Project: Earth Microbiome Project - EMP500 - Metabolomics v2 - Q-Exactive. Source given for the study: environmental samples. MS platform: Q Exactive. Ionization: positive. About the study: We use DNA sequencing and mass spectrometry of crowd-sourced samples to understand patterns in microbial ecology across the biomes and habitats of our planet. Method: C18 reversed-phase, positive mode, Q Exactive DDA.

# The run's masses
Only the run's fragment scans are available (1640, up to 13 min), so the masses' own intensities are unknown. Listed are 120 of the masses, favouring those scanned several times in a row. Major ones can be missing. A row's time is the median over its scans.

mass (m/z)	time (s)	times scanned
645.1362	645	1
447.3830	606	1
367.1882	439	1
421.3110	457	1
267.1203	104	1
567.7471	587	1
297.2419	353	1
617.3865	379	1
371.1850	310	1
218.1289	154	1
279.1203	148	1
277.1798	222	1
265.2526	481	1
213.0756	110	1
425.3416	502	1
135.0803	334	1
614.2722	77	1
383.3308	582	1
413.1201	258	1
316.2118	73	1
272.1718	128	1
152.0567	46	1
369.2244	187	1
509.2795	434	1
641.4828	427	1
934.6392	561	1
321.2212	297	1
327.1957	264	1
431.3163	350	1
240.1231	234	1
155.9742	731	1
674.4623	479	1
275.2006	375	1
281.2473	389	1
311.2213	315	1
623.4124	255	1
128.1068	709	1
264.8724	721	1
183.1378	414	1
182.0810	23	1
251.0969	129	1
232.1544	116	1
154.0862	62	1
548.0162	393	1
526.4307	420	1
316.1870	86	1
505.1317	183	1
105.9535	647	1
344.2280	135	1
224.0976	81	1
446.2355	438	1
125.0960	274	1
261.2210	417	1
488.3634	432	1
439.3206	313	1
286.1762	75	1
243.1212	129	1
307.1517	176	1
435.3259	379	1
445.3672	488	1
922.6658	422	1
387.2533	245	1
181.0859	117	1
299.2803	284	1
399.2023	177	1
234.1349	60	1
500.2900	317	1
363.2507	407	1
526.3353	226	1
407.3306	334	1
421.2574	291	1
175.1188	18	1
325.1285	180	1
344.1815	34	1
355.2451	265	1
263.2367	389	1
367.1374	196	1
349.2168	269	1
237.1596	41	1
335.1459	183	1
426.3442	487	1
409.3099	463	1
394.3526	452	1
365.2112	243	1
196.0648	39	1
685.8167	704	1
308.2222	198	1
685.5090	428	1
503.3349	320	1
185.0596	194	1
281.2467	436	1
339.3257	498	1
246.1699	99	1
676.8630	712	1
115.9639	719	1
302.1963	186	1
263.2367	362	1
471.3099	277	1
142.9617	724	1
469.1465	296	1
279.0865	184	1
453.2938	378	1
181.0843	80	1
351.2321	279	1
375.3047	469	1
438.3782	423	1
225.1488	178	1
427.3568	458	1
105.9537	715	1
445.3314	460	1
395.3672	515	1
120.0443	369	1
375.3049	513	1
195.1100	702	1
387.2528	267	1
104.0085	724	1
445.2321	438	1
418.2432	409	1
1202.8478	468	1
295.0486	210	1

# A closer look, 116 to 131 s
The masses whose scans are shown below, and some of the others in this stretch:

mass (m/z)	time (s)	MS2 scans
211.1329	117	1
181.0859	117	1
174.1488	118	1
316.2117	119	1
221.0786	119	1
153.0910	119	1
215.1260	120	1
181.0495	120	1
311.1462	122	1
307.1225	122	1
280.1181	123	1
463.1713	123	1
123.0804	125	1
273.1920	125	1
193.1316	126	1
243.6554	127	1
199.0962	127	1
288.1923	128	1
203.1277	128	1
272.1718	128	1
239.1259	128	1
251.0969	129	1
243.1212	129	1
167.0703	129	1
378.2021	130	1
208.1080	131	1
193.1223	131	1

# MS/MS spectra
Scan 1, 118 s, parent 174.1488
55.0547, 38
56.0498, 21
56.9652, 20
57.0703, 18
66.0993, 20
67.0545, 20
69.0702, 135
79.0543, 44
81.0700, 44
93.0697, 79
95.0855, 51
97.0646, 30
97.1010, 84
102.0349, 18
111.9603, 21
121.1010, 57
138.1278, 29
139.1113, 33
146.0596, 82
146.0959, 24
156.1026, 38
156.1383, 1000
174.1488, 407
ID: Neutral losses: H2O to 156.1383. [M+H]+ of C9H19NO2; best candidate, uncertain: 9-aminononanoic acid, NCCCCCCCCC(=O)O.
Structure candidates for C9H19NO2 [M+H]+, most likely first: 9-aminononanoic acid, NCCCCCCCCC(=O)O 0.67; something else 0.33

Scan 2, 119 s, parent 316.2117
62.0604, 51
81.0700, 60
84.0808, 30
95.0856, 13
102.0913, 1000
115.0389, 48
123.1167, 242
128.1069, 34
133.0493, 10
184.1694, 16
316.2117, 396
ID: Ion C16H30NO5+, likely [M+H]+ of C16H29NO5; structure open. Class: Fatty Acyls.
Structure candidates for C16H29NO5 [M+H]+, most likely first: COC(=O)CCC(=O)OCCN1C(C)(C)CC(O)CC1(C)C 0.11; CC1(C)CC(OC(=O)CCCC(=O)O)CC(C)(C)N1CCO (in silico) 0.03; COC(=O)CCC(=O)OC1CC(C)(C)N(CCO)C(C)(C)C1 (in silico) 0.03; something else 0.83

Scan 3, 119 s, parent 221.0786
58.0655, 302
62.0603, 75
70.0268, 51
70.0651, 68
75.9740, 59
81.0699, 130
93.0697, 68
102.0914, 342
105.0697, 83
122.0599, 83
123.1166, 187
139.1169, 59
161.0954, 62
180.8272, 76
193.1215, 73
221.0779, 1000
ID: Low-mass fragments fit 105.0697 C8H9+, 102.0914 C5H12NO+, 81.0699 C6H9+, 62.0603 C2H8NO+, 58.0655 C3H8N+.

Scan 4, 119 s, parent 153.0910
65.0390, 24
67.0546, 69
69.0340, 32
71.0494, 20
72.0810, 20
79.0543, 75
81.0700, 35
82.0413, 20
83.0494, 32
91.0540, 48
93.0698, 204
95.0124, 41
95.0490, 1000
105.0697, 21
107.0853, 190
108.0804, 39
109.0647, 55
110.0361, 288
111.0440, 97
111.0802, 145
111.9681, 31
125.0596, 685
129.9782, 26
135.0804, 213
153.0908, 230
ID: Composition C9H13O2+; not identified further.

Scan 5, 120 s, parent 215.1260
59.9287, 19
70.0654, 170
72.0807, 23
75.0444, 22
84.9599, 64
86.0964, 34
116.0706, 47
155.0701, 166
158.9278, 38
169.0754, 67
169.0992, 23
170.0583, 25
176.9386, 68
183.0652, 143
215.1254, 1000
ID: Likely inorganic or metal-containing ion. A better scan would help confirm this.

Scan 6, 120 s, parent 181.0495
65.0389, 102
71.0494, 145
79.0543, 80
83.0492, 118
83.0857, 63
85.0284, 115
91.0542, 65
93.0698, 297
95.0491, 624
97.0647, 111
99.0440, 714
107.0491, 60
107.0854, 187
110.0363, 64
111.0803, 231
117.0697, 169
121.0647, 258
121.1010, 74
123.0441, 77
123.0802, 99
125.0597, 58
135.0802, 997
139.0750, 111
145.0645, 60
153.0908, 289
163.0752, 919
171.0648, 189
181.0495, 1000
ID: Neutral losses: C3H2O3 to 95.0491. Composition C9H9O4+; not identified further.

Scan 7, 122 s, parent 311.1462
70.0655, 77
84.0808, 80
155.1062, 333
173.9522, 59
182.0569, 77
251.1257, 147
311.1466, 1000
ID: Neutral losses: C2H4O2 to 251.1257. Low-mass fragments fit 155.1062 C9H15O2+, 84.0808 C5H10N+, 70.0655 C4H8N+. Often a marker: 84.0808 (lysine or pipecolate immonium), 70.0655 (proline immonium); isomers are possible.

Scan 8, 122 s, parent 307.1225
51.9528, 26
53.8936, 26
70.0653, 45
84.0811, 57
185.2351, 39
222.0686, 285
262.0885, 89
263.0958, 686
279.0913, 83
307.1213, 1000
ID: Neutral losses: C2H4 to 279.0913. Low-mass fragments fit 84.0811 C5H10N+, 70.0653 C4H8N+.

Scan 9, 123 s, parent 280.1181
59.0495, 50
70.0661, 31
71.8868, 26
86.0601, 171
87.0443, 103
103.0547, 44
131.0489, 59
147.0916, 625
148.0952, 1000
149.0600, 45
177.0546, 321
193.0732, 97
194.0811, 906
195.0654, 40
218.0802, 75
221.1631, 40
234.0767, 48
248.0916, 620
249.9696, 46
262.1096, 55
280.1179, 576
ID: Neutral losses: CH4O to 248.0916. Best ion formula, uncertain: C14H18NO5+. This spectrum alone may not be enough to confirm it.

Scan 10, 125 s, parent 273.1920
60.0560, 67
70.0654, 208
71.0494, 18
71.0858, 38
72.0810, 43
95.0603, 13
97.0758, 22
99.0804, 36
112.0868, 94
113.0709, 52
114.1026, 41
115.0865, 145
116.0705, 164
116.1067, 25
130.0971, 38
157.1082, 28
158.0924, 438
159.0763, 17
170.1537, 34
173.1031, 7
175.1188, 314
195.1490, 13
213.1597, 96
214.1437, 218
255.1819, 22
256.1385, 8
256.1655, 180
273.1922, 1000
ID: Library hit: Arg-C6:0; C12H24N4O3; [M+H]+; CCCCCC(=O)NC(CCCNC(=N)N)C(=O)O.

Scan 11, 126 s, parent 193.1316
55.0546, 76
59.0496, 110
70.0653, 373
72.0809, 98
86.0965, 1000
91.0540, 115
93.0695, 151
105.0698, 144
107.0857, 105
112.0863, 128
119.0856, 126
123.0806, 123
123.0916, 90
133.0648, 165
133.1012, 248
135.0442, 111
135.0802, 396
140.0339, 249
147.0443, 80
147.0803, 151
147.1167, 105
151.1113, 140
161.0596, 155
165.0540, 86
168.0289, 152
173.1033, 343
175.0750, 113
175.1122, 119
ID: Low-mass fragments fit 135.0802 C9H11O+, 133.1012 C10H13+, 93.0695 C7H9+, 86.0965 C5H12N+, 70.0653 C4H8N+. Often a marker: 86.0965 (leucine or isoleucine immonium), 70.0653 (proline immonium); isomers are possible.

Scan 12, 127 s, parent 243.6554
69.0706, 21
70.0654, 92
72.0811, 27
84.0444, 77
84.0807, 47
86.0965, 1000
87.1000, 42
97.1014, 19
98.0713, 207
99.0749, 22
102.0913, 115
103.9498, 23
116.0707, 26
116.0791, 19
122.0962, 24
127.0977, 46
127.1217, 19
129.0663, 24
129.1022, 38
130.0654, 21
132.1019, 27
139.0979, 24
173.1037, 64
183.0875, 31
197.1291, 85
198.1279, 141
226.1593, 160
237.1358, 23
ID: No annotation.

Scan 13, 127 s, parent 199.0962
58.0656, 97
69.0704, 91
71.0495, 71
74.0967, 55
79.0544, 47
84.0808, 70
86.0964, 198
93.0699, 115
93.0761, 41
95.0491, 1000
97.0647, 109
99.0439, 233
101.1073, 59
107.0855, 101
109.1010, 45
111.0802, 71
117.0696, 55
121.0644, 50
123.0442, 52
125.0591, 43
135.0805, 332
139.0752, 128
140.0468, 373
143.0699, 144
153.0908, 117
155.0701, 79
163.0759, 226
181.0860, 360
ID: Formula C10H14O4 ([M+H]+), rings plus double bonds: 4. No structure assigned.

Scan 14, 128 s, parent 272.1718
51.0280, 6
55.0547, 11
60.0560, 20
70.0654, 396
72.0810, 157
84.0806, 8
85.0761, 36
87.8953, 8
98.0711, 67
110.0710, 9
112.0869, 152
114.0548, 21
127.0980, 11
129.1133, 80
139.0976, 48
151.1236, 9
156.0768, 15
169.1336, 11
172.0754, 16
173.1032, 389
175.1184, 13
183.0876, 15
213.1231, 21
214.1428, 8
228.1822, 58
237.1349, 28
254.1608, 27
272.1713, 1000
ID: Neutral losses: CO2 to 228.1822. Ion C11H22N5O3+, likely [M+H]+ of C11H21N5O3; structure open. Class: Carboxylic acids and derivatives.
Structure candidates for C11H21N5O3 [M+H]+, most likely first: NC(N)=NCCCC(N)C(=O)N1CCCC1C(=O)O 0.41; something else 0.59

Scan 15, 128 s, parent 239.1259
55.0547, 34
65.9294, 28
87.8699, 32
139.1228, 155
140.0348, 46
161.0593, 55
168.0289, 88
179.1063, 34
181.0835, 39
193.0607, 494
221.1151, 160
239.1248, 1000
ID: Neutral losses: H2O to 221.1151. Composition C11H20NaO4+; not identified further. A better scan would help confirm this.

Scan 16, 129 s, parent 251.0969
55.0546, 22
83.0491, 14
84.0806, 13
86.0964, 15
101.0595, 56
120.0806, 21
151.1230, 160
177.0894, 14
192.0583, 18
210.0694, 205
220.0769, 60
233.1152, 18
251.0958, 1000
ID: Low-mass fragments fit 151.1230 C9H15N2+, 120.0806 C8H10N+, 84.0806 C5H10N+, 55.0546 C4H7+.

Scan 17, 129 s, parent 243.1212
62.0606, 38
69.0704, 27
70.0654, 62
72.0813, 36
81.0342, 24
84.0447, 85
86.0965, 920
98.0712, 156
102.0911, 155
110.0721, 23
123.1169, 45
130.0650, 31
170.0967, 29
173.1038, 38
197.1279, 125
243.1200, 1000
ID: Low-mass fragments fit 102.0911 C5H12NO+, 98.0712 C4H8N3+, 86.0965 C5H12N+, 84.0447 C4H6NO+, 70.0654 C4H8N+. Often a marker: 86.0965 (leucine or isoleucine immonium); isomers are possible.

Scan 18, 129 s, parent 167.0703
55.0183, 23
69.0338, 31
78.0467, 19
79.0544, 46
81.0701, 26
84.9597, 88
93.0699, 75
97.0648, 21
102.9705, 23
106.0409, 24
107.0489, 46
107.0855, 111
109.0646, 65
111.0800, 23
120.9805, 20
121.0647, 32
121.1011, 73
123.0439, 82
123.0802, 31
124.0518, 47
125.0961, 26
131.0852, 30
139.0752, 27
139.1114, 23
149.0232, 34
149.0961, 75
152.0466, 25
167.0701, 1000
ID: Neutral losses: CO2 to 123.0802, CH2O2 to 121.0647, C2H4O2 to 107.0489, C2H2O3 to 93.0699. Ion C9H11O3+, likely [M+H]+ of C9H10O3; structure open.

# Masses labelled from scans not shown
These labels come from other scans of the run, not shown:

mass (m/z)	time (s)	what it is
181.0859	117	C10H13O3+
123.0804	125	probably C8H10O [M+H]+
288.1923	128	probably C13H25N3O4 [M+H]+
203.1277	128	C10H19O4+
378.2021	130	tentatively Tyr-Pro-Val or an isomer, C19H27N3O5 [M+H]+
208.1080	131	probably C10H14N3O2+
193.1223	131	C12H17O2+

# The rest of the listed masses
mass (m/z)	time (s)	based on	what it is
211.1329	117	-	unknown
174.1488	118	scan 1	tentatively 9-aminononanoic acid, C9H19NO2 [M+H]+
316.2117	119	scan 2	probably C16H29NO5 [M+H]+
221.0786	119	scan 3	unknown
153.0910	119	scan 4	C9H13O2+
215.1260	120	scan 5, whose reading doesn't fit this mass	unknown
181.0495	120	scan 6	probably C9H9O4+
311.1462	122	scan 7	unknown
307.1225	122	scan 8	unknown
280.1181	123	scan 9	tentatively C14H18NO5+
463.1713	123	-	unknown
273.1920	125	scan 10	putatively Arg-C6:0, C12H24N4O3 [M+H]+
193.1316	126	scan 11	unknown
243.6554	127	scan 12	unknown
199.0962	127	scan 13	probably C10H14O4 [M+H]+
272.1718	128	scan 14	probably C11H21N5O3 [M+H]+
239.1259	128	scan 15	probably C11H20NaO4+
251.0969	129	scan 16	unknown
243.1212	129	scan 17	unknown
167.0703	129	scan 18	probably C9H10O3 [M+H]+